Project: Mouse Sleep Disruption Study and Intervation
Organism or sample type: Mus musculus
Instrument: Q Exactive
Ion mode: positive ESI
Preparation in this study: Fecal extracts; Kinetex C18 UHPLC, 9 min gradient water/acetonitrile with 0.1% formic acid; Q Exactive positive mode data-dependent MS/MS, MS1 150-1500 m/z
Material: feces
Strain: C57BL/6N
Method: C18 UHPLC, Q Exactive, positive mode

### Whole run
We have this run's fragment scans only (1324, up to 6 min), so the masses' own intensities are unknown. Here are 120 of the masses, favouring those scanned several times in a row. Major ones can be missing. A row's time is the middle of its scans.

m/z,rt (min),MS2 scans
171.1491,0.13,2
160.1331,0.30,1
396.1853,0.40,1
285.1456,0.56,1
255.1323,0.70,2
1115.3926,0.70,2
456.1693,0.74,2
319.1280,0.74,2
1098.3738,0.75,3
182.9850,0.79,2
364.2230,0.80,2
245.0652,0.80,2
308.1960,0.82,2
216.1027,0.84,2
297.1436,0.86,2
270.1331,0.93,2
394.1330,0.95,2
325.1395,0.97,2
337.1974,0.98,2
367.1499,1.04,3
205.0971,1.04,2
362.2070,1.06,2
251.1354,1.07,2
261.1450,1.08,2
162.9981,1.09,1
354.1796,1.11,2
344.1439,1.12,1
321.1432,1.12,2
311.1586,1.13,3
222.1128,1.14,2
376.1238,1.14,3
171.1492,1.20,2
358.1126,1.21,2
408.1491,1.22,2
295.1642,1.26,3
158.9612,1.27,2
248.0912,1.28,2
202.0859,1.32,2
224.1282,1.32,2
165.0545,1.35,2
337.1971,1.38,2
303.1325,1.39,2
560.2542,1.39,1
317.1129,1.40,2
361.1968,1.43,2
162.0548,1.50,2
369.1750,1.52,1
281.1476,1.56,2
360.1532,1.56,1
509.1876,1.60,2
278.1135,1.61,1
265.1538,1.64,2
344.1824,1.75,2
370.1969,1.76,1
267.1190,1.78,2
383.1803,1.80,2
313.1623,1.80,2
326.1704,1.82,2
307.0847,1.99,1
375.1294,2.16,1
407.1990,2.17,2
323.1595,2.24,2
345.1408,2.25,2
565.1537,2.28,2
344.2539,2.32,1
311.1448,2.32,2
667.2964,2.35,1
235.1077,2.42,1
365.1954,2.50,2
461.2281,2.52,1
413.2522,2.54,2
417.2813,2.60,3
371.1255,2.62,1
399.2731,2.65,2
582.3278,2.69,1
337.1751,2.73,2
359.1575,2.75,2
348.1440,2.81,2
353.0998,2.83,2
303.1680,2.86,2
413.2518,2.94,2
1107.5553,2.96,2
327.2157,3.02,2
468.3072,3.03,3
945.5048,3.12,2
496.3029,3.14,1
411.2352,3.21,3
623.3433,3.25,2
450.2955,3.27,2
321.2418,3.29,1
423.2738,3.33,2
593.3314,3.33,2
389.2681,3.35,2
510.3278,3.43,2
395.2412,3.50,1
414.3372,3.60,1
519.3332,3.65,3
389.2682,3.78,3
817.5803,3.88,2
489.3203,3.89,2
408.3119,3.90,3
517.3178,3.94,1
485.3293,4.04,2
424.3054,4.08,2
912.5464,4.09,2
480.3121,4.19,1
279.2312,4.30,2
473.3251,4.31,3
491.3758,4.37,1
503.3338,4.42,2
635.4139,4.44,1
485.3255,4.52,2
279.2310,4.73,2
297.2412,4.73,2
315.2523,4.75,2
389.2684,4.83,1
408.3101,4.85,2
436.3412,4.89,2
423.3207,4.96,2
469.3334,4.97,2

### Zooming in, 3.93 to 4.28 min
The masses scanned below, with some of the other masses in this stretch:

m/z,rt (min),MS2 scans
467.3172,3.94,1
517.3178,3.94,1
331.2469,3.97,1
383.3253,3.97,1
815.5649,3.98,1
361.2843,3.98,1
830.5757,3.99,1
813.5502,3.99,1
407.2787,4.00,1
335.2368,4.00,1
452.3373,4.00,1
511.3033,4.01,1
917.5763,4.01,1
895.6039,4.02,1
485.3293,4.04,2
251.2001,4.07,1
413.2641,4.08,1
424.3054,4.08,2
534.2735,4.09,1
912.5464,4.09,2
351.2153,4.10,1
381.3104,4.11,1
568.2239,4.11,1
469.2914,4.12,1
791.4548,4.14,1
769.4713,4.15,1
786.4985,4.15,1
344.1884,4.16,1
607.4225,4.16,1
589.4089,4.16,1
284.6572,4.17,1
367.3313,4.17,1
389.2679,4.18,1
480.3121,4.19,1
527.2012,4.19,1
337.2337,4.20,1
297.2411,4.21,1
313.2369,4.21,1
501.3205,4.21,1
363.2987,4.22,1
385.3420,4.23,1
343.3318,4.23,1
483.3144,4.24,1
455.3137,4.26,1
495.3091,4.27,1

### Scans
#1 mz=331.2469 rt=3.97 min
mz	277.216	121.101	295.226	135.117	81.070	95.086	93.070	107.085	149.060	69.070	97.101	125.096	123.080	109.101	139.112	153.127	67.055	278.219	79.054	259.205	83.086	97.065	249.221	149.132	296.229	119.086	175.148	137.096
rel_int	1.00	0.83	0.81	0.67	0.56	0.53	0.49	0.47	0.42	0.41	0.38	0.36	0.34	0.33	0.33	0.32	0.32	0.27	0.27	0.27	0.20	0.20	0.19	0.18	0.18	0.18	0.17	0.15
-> Ion formula probably C18H35O5+. (p = 0.88).
Peak formulas, by exact mass:
- 295.226 = C18H31O3+ loss of 2 H2O
- 277.216 = C18H29O2+ loss of 3 H2O
- 259.205 = C18H27O+
- 249.221 = C17H29O+
- 175.148 = C13H19+
- 153.127 = C10H17O+
- 149.132 = C11H17+
- 149.060 = C9H9O2+
- 139.112 = C9H15O+
- 137.096 = C9H13O+
- 135.117 = C10H15+
- 125.096 = C8H13O+
- 123.080 = C8H11O+
- 121.101 = C9H13+
- 119.086 = C9H11+
- 109.101 = C8H13+
- 107.085 = C8H11+
- 97.101 = C7H13+
- 97.065 = C6H9O+
- 95.086 = C7H11+
- 93.070 = C7H9+
- 83.086 = C6H11+
- 81.070 = C6H9+
- 79.054 = C6H7+
- 69.070 = C5H9+
- 67.055 = C5H7+

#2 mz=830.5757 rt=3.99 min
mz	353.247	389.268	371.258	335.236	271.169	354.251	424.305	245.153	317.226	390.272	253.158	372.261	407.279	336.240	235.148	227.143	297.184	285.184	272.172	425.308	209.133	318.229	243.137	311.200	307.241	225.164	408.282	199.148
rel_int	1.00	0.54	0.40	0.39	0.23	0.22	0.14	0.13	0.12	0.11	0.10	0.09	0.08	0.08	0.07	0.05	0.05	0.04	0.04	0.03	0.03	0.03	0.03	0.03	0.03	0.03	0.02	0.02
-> [2M+NH4]+ of C24H38O5; probably 3-Dehydrocholic acid, CC(CCC(=O)O)C1CCC2C3C(O)CC4CC(=O)CCC4(C)C3CC(O)C12C or a near isomer. (p = 0.81). Likely class: Steroids and steroid derivatives. This ion alone may not settle the call.
Peak formulas, by exact mass:
- 424.305 = C24H42NO5+
- 407.279 = C24H39O5+
- 389.268 = C24H37O4+
- 371.258 = C24H35O3+
- 353.247 = C24H33O2+
- 335.236 = C24H31O+
- 317.226 = C24H29+
- 297.184 = C20H25O2+
- 285.184 = C19H25O2+
- 271.169 = C18H23O2+
- 253.158 = C18H21O+
- 245.153 = C16H21O2+
- 235.148 = C18H19+
- 227.143 = C16H19O+

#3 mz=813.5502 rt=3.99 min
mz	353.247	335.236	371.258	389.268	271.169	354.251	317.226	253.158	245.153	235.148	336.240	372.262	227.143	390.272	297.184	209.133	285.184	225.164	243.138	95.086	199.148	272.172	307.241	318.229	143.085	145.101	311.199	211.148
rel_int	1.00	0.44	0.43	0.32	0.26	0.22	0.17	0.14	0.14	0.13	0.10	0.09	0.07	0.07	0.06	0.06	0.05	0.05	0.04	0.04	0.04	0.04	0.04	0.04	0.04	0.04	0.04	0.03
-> Comes out with scan 2, and the two masses fit one molecule, C24H38O5, as [2M+NH4]+ there and [2M+H]+ here. So this ion is probably C48H77O10+.
Peak formulas, by exact mass:
- 389.268 = C24H37O4+
- 371.258 = C24H35O3+
- 353.247 = C24H33O2+
- 335.236 = C24H31O+
- 317.226 = C24H29+
- 297.184 = C20H25O2+
- 285.184 = C19H25O2+
- 271.169 = C18H23O2+
- 253.158 = C18H21O+
- 245.153 = C16H21O2+
- 243.138 = C16H19O2+
- 235.148 = C18H19+
- 227.143 = C16H19O+
- 225.164 = C17H21+
- 209.133 = C16H17+
- 199.148 = C15H19+
- 95.086 = C7H11+

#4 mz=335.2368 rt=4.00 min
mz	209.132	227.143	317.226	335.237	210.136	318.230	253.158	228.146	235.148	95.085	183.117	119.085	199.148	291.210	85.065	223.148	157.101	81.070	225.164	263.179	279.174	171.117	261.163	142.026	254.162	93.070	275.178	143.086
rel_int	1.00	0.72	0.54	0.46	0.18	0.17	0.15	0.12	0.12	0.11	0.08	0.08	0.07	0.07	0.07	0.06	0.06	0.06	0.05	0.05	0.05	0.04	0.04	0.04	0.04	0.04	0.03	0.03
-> Ion formula probably C24H31O+. (p = 0.85).
Peak formulas, by exact mass:
- 335.237 = C24H31O+ precursor
- 317.226 = C24H29+ loss of H2O
- 291.210 = C22H27+ loss of C2H4O
- 279.174 = C20H23O+ loss of C4H8
- 263.179 = C20H23+ loss of C4H8O
- 261.163 = C20H21+ loss of C4H10O
- 253.158 = C18H21O+ loss of C6H10
- 235.148 = C18H19+
- 227.143 = C16H19O+
- 225.164 = C17H21+
- 223.148 = C17H19+
- 209.132 = C16H17+
- 199.148 = C15H19+
- 183.117 = C14H15+
- 171.117 = C13H15+
- 157.101 = C12H13+
- 119.085 = C9H11+
- 95.085 = C7H11+
- 85.065 = C5H9O+
- 81.070 = C6H9+

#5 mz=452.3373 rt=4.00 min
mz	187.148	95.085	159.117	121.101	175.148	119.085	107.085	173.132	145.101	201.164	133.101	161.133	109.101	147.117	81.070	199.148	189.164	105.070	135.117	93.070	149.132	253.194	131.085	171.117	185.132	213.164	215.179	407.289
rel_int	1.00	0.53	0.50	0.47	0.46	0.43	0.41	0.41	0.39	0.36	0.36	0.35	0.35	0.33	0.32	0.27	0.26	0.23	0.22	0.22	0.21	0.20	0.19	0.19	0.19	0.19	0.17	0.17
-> Ion formula C26H46NO5+; adduct and structure open. (p = 0.99).
Peak formulas, by exact mass:
- 215.179 = C16H23+
- 213.164 = C16H21+
- 201.164 = C15H21+
- 199.148 = C15H19+
- 189.164 = C14H21+
- 187.148 = C14H19+
- 185.132 = C14H17+
- 175.148 = C13H19+
- 173.132 = C13H17+
- 171.117 = C13H15+
- 161.133 = C12H17+
- 159.117 = C12H15+
- 149.132 = C11H17+
- 147.117 = C11H15+
- 145.101 = C11H13+
- 135.117 = C10H15+
- 133.101 = C10H13+
- 131.085 = C10H11+
- 121.101 = C9H13+
- 119.085 = C9H11+
- 109.101 = C8H13+
- 107.085 = C8H11+
- 105.070 = C8H9+
- 95.085 = C7H11+
- 93.070 = C7H9+
- 81.070 = C6H9+

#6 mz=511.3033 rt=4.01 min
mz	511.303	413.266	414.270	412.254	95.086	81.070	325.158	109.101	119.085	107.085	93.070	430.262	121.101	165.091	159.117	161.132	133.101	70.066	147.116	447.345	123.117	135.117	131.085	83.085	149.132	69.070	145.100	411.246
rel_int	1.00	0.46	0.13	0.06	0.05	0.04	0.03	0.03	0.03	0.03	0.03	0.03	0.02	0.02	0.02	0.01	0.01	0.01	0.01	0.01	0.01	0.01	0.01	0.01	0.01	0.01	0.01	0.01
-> Ion C29H44NaO6+, likely [M+Na]+ of C29H44O6; structure open. (p = 0.92).
Peak formulas, by exact mass:
- 511.303 = C29H44NaO6+ precursor
- 165.091 = C10H13O2+
- 159.117 = C12H15+
- 121.101 = C9H13+
- 119.085 = C9H11+
- 109.101 = C8H13+
- 107.085 = C8H11+
- 95.086 = C7H11+
- 93.070 = C7H9+
- 81.070 = C6H9+

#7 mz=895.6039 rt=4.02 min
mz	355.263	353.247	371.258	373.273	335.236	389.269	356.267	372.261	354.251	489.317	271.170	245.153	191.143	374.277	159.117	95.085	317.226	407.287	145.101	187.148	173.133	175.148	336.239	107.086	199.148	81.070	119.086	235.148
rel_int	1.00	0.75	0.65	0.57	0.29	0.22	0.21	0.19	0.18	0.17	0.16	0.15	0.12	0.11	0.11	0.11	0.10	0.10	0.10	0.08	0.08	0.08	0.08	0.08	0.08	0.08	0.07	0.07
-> Ion formula probably C52H83N2O10+. The call may need more than this one scan. (p = 0.57).
Peak formulas, by exact mass:
- 389.269 = C24H37O4+
- 373.273 = C24H37O3+
- 371.258 = C24H35O3+
- 355.263 = C24H35O2+
- 353.247 = C24H33O2+
- 335.236 = C24H31O+
- 317.226 = C24H29+
- 271.170 = C18H23O2+
- 245.153 = C16H21O2+
- 235.148 = C18H19+
- 199.148 = C15H19+
- 191.143 = C13H19O+
- 187.148 = C14H19+
- 175.148 = C13H19+
- 173.133 = C13H17+
- 159.117 = C12H15+
- 145.101 = C11H13+
- 119.086 = C9H11+
- 107.086 = C8H11+
- 95.085 = C7H11+
- 81.070 = C6H9+

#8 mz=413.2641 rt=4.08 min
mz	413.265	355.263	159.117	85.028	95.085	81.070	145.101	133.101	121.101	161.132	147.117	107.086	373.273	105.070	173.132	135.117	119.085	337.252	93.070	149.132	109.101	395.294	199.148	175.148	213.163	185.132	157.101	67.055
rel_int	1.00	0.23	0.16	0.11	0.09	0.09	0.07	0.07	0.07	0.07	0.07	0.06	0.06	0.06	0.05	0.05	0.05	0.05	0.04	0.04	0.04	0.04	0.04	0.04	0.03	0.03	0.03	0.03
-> Ion C24H38NaO4+, likely [M+Na]+ of C24H38O4; structure open. (p = 0.97).
Chance of each structure for C24H38O4 [M+Na]+:
- 25% Apocholic acid, CC(CCC(=O)O)C1CCC2=C3CCC4CC(O)CCC4(C)C3CC(O)C21C
- 6% 6beta-Hydroxy-3-oxo-5beta-cholan-24-oic Acid, CC(CCC(=O)O)C1CCC2C3CC(O)C4CC(=O)CCC4(C)C3CCC12C
- 6% 3a,7k-chenodeoxy-cholic-acid, CC(CCC(=O)O)C1CCC2C3C(=O)CC4CC(O)CCC4(C)C3CCC12C
- 63% none of these
Peak formulas, by exact mass:
- 413.265 = C24H38NaO4+ precursor
- 355.263 = C24H35O2+
- 337.252 = C24H33O+
- 213.163 = C16H21+
- 199.148 = C15H19+
- 185.132 = C14H17+
- 175.148 = C13H19+
- 173.132 = C13H17+
- 161.132 = C12H17+
- 159.117 = C12H15+
- 157.101 = C12H13+
- 149.132 = C11H17+
- 147.117 = C11H15+
- 145.101 = C11H13+
- 135.117 = C10H15+
- 133.101 = C10H13+
- 121.101 = C9H13+
- 119.085 = C9H11+
- 109.101 = C8H13+
- 107.086 = C8H11+
- 105.070 = C8H9+
- 95.085 = C7H11+
- 93.070 = C7H9+
- 85.028 = C4H5O2+
- 81.070 = C6H9+
- 67.055 = C5H7+

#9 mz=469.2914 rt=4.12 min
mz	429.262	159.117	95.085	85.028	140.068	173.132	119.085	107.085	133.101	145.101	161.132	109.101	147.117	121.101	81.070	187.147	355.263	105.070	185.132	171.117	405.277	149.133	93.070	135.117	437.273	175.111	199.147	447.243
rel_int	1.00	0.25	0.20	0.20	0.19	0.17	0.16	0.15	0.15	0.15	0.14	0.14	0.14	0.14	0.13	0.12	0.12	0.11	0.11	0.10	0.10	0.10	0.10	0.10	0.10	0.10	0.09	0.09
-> Neutral losses: CH2O2 + H2O to 405.277. Small ions: 173.132 C13H17+, 171.117 C13H15+, 161.132 C12H17+, 159.117 C12H15+, 149.133 C11H17+, 147.117 C11H15+, 145.101 C11H13+, 135.117 C10H15+, 133.101 C10H13+, 121.101 C9H13+, 119.085 C9H11+, 109.101 C8H13+, 107.085 C8H11+, 105.070 C8H9+, 95.085 C7H11+, 93.070 C7H9+, 85.028 C4H5O2+, 81.070 C6H9+. Tentative formulas, best first: C22H46O8P+, score 0.35; C29H41O5+, score 0.09.

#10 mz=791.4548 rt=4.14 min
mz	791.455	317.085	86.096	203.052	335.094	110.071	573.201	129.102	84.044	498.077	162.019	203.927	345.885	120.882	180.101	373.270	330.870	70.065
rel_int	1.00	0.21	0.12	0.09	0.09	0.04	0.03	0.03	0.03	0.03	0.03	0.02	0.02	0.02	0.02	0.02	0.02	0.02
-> Small ions: 86.096 C5H12N+, 84.044 C4H6NO+, 70.065 C4H8N+. Often a marker: 86.096 (leucine or isoleucine immonium); isomers are possible.

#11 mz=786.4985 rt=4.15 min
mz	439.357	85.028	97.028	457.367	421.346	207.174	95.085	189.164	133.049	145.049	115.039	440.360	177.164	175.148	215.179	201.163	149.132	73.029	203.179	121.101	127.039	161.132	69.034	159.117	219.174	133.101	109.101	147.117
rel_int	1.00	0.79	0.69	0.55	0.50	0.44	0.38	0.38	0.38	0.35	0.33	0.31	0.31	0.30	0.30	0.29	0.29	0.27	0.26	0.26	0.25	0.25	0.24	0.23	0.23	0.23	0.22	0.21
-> Ion C41H72NO13+, likely [M+NH4]+ of C41H68O13; structure open. (p = 0.98). Likely class: Prenol lipids.
Peak formulas, by exact mass:
- 457.367 = C30H49O3+
- 439.357 = C30H47O2+
- 421.346 = C30H45O+
- 219.174 = C15H23O+
- 215.179 = C16H23+
- 207.174 = C14H23O+
- 203.179 = C15H23+
- 201.163 = C15H21+
- 189.164 = C14H21+
- 177.164 = C13H21+
- 175.148 = C13H19+
- 161.132 = C12H17+
- 159.117 = C12H15+
- 149.132 = C11H17+
- 147.117 = C11H15+
- 145.049 = C6H9O4+
- 133.101 = C10H13+
- 133.049 = C5H9O4+
- 127.039 = C6H7O3+
- 121.101 = C9H13+
- 115.039 = C5H7O3+
- 109.101 = C8H13+
- 97.028 = C5H5O2+
- 95.085 = C7H11+
- 85.028 = C4H5O2+
- 73.029 = C3H5O2+
- 69.034 = C4H5O+

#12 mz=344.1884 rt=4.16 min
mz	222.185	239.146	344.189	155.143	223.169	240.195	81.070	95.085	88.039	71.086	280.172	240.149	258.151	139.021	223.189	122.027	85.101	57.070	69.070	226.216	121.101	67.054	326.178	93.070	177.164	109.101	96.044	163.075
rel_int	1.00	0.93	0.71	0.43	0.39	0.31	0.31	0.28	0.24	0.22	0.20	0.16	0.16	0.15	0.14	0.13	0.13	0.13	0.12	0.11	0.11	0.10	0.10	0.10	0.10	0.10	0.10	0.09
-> Ion C17H30NO4S+, likely [M+H]+ of C17H29NO4S; structure open. (p = 0.78). Likely class: Carboxylic acids and derivatives.
Peak formulas, by exact mass:
- 344.189 = C17H30NO4S+ precursor
- 326.178 = C17H28NO3S+ loss of H2O
- 280.172 = C16H26NOS+ loss of CH2O2 + H2O
- 258.151 = C13H24NO2S+ loss of C4H6O2
- 240.195 = C14H26NO2+
- 239.146 = C14H23OS+
- 226.216 = C14H28NO+
- 223.169 = C14H23O2+
- 222.185 = C14H24NO+
- 177.164 = C13H21+
- 163.075 = C10H11O2+
- 155.143 = C10H19O+
- 139.021 = C7H7OS+
- 122.027 = C3H8NO2S+
- 121.101 = C9H13+
- 109.101 = C8H13+
- 96.044 = C5H6NO+
- 95.085 = C7H11+
- 93.070 = C7H9+
- 88.039 = C3H6NO2+
- 85.101 = C6H13+
- 81.070 = C6H9+
- 71.086 = C5H11+
- 69.070 = C5H9+
- 67.054 = C5H7+
- 57.070 = C4H9+

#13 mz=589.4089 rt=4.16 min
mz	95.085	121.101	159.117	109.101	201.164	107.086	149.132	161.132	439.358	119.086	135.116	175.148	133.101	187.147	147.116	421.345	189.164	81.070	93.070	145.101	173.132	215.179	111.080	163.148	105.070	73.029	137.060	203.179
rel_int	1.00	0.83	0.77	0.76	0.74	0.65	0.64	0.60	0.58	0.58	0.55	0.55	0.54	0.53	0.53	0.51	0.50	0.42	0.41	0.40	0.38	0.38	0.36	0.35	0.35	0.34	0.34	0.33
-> Ion formula C35H57O7+; adduct and structure open. (p = 0.97). Likely class: Prenol lipids.
Chance of each structure for C35H58O8 [M+H-H2O]+:
- 20% CC1(C)CC2C3=CCC4C5(C)CCC(O)C(C)(CO)C5CCC4(C)C3(C)CCC2(C)C(OC2OCC(O)C(O)C2O)C1O
- 80% none of these
Peak formulas, by exact mass:
- 439.358 = C30H47O2+
- 421.345 = C30H45O+
- 215.179 = C16H23+
- 203.179 = C15H23+
- 201.164 = C15H21+
- 189.164 = C14H21+
- 187.147 = C14H19+
- 175.148 = C13H19+
- 173.132 = C13H17+
- 163.148 = C12H19+
- 161.132 = C12H17+
- 159.117 = C12H15+
- 149.132 = C11H17+
- 147.116 = C11H15+
- 145.101 = C11H13+
- 137.060 = C8H9O2+
- 135.116 = C10H15+
- 133.101 = C10H13+
- 121.101 = C9H13+
- 119.086 = C9H11+
- 111.080 = C7H11O+
- 109.101 = C8H13+
- 107.086 = C8H11+
- 105.070 = C8H9+
- 95.085 = C7H11+
- 93.070 = C7H9+
- 81.070 = C6H9+
- 73.029 = C3H5O2+

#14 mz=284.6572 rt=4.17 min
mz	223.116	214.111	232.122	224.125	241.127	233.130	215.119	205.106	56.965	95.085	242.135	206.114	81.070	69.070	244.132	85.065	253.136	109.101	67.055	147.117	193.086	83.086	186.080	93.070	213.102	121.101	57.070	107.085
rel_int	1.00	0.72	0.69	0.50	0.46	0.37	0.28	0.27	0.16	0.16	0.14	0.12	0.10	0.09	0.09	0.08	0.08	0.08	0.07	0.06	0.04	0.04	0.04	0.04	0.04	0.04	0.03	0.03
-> Small ions: 81.070 C6H9+, 69.070 C5H9+, 67.055 C5H7+.

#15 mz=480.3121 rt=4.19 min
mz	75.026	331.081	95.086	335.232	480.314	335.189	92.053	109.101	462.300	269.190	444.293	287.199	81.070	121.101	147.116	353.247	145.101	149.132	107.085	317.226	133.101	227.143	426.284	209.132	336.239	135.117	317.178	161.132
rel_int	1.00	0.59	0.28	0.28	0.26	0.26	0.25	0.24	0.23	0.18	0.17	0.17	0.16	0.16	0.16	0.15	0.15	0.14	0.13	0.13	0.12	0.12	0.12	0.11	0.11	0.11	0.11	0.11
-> Ion C27H46NO4S+, likely [M+H]+ of C27H45NO4S; structure open. (p = 0.87). Likely class: Steroids and steroid derivatives.
Chance of each structure for C27H45NO4S [M+H]+:
- 14% CSCCNC(=O)CCC(C)C1CCC2C3C(O)CC4CC(O)CCC4(C)C3CC(=O)C12C (in silico)
- 86% none of these
Peak formulas, by exact mass:
- 480.314 = C27H46NO4S+ precursor
- 462.300 = C27H44NO3S+ loss of H2O
- 444.293 = C27H42NO2S+ loss of 2 H2O
- 426.284 = C27H40NOS+ loss of 3 H2O
- 353.247 = C24H33O2+
- 335.189 = C19H29NO2S+•
- 317.226 = C24H29+
- 317.178 = C16H29O4S+
- 287.199 = C19H27O2+
- 269.190 = C19H25O+
- 227.143 = C16H19O+
- 209.132 = C16H17+
- 161.132 = C12H17+
- 149.132 = C11H17+
- 147.116 = C11H15+
- 145.101 = C11H13+
- 135.117 = C10H15+
- 133.101 = C10H13+
- 121.101 = C9H13+
- 109.101 = C8H13+
- 107.085 = C8H11+
- 95.086 = C7H11+
- 92.053 = C3H10NS+
- 81.070 = C6H9+
- 75.026 = C3H7S+

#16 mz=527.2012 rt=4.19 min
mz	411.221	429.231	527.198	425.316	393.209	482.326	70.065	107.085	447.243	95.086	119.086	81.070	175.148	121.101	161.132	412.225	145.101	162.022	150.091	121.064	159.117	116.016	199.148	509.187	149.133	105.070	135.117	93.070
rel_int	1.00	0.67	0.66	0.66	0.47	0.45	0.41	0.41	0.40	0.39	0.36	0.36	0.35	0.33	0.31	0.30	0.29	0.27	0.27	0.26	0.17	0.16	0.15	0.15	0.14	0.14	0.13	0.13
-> Neutral losses: SO3 to 447.243. Small ions: 161.132 C12H17+, 159.117 C12H15+, 149.133 C11H17+, 145.101 C11H13+, 135.117 C10H15+, 121.101 C9H13+, 119.086 C9H11+, 107.085 C8H11+, 105.070 C8H9+, 95.086 C7H11+, 93.070 C7H9+, 81.070 C6H9+, 70.065 C4H8N+. Often a marker: 70.065 (proline immonium); isomers are possible.

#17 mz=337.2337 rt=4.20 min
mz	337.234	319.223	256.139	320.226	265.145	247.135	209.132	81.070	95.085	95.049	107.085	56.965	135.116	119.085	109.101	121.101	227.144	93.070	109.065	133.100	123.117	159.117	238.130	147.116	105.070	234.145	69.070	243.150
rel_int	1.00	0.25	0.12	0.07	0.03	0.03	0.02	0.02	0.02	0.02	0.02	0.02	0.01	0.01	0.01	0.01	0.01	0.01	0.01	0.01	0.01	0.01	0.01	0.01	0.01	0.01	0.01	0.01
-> Probably FA 18:1;O2, C18H34O4, as [M+Na]+. (p = 0.74).
Peak formulas, by exact mass:
- 337.234 = C18H34NaO4+ precursor
- 319.223 = C18H32NaO3+ loss of H2O
- 135.116 = C10H15+
- 119.085 = C9H11+
- 109.101 = C8H13+
- 107.085 = C8H11+
- 95.085 = C7H11+
- 95.049 = C6H7O+
- 81.070 = C6H9+

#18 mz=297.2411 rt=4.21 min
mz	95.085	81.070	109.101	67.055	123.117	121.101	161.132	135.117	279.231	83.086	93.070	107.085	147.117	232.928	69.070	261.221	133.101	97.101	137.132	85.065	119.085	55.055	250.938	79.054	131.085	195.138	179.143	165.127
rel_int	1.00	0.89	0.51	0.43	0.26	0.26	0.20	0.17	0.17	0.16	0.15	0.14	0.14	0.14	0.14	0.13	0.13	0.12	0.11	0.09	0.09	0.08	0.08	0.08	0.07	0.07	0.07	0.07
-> Tentatively the lipid FA 18:1;O2 (C18H34O4, [M+H-H2O]+). (p = 0.55).
Peak formulas, by exact mass:
- 279.231 = C18H31O2+ loss of H2O
- 261.221 = C18H29O+ loss of 2 H2O
- 195.138 = C12H19O2+
- 179.143 = C12H19O+
- 165.127 = C11H17O+
- 161.132 = C12H17+
- 147.117 = C11H15+
- 137.132 = C10H17+
- 135.117 = C10H15+
- 133.101 = C10H13+
- 131.085 = C10H11+
- 123.117 = C9H15+
- 121.101 = C9H13+
- 119.085 = C9H11+
- 109.101 = C8H13+
- 107.085 = C8H11+
- 97.101 = C7H13+
- 95.085 = C7H11+
- 93.070 = C7H9+
- 85.065 = C5H9O+
- 83.086 = C6H11+
- 81.070 = C6H9+
- 79.054 = C6H7+
- 69.070 = C5H9+
- 67.055 = C5H7+
- 55.055 = C4H7+

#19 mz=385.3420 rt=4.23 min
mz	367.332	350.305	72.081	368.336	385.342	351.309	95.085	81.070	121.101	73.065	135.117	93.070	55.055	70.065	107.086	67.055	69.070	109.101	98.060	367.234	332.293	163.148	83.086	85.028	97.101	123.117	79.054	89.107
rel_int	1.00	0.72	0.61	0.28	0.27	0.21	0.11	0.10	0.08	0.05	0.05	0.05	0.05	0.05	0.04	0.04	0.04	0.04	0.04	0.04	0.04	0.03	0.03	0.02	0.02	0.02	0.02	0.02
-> Ion C22H45N2O3+, likely [M+H]+ of C22H44N2O3; structure open. (p = 0.98).
Peak formulas, by exact mass:
- 385.342 = C22H45N2O3+ precursor
- 367.332 = C22H43N2O2+ loss of H2O
- 350.305 = C22H40NO2+ loss of H2O + NH3
- 135.117 = C10H15+
- 121.101 = C9H13+
- 109.101 = C8H13+
- 107.086 = C8H11+
- 95.085 = C7H11+
- 93.070 = C7H9+
- 81.070 = C6H9+
- 73.065 = C4H9O+
- 72.081 = C4H10N+
- 70.065 = C4H8N+
- 69.070 = C5H9+
- 67.055 = C5H7+
- 55.055 = C4H7+

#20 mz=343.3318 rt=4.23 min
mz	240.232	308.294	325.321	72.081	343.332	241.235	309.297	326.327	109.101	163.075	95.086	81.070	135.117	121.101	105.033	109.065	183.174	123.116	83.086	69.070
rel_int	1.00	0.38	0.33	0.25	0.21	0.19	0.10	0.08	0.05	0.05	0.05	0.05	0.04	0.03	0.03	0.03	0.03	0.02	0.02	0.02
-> Ion C20H43N2O2+, likely [M+H]+ of C20H42N2O2; structure open. (p = 0.96). Likely class: Fatty Acyls.
Chance of each structure for C20H42N2O2 [M+H]+:
- 4% CCCCCCCC(O)CCCCCCCC(=O)NCCCCN (in silico)
- 3% CCCCCCCCC(O)CCCCCCC(=O)NCCCCN (in silico)
- 3% CCCCCCCCCC(O)CCCCCC(=O)NCCCCN (in silico)
- 3% NCCCCNC(=O)CCCCCCCCCCCCCCCO (in silico)
- 87% none of these
Peak formulas, by exact mass:
- 343.332 = C20H43N2O2+ precursor
- 325.321 = C20H41N2O+ loss of H2O
- 308.294 = C20H38NO+ loss of H2O + NH3
- 240.232 = C15H30NO+
- 135.117 = C10H15+
- 109.101 = C8H13+
- 95.086 = C7H11+
- 81.070 = C6H9+
- 72.081 = C4H10N+

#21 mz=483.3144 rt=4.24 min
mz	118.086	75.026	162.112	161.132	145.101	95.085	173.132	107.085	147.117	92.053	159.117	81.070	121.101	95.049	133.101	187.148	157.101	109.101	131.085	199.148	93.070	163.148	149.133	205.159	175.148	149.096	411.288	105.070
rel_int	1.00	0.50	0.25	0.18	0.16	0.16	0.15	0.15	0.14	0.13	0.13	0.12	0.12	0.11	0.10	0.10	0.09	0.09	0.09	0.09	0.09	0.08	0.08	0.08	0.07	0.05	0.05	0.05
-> Small ions: 173.132 C13H17+, 163.148 C12H19+, 161.132 C12H17+, 159.117 C12H15+, 157.101 C12H13+, 149.133 C11H17+, 147.117 C11H15+, 145.101 C11H13+, 133.101 C10H13+, 131.085 C10H11+, 121.101 C9H13+, 118.086 C5H12NO2+, 109.101 C8H13+, 107.085 C8H11+, 95.085 C7H11+, 93.070 C7H9+, 81.070 C6H9+.

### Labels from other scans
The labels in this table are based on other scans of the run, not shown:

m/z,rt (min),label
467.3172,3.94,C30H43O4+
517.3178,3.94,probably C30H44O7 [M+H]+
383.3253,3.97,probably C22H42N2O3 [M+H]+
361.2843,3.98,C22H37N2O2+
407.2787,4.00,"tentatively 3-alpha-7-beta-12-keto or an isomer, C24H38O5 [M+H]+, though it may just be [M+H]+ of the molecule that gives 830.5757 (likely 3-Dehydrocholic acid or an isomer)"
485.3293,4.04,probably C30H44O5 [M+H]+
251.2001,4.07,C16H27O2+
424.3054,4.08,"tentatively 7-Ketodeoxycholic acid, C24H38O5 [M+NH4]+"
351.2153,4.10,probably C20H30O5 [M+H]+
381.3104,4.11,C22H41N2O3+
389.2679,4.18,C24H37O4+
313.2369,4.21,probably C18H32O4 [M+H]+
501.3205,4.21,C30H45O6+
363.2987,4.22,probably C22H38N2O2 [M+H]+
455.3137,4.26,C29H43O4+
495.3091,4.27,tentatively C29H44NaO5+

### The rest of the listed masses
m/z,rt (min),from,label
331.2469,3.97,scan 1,tentatively C18H35O5+
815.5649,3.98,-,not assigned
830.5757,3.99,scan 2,"likely 3-Dehydrocholic acid or an isomer, C24H38O5 [2M+NH4]+"
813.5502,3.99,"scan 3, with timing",probably [2M+H]+ of the molecule that gives 830.5757 (likely 3-Dehydrocholic acid or an isomer)
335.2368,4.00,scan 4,tentatively C24H31O+
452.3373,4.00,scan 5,C26H46NO5+
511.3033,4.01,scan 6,probably C29H44O6 [M+Na]+
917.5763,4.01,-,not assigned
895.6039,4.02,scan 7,tentatively C52H83N2O10+
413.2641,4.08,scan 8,probably C24H38O4 [M+Na]+
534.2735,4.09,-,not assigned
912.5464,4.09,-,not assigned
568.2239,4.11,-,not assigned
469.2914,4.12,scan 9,not assigned
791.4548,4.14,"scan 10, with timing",probably [M+Na]+ of the molecule that gives 786.4985 (C41H68O13)
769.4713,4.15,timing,probably [M+H]+ of the molecule that gives 786.4985 (C41H68O13)
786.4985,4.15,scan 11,probably C41H68O13 [M+NH4]+
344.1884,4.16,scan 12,probably C17H29NO4S [M+H]+
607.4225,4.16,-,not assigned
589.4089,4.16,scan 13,C35H57O7+
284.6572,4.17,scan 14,not assigned
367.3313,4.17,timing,probably [M+H-H2O]+ of the molecule that gives 385.3420 (C22H44N2O3)
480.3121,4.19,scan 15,probably C27H45NO4S [M+H]+
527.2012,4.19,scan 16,not assigned
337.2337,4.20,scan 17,"likely FA 18:1;O2, C18H34O4 [M+Na]+"
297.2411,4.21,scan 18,"tentatively FA 18:1;O2, C18H34O4 [M+H-H2O]+"
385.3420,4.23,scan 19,probably C22H44N2O3 [M+H]+
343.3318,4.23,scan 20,probably C20H42N2O2 [M+H]+
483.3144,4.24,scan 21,not assigned

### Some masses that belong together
- At 3.99 min, 2 masses probably come from one molecule, likely 3-Dehydrocholic acid or an isomer (C24H38O5): 830.5757 [2M+NH4]+ and 813.5502 [2M+H]+.
- At 4.15 min, 3 masses probably come from one molecule, C41H68O13: 786.4985 [M+NH4]+, 769.4713 [M+H]+ and 791.4548 [M+Na]+.
- At 4.23 min, 2 masses probably come from one molecule, C22H44N2O3: 385.3420 [M+H]+ and 367.3313 [M+H-H2O]+.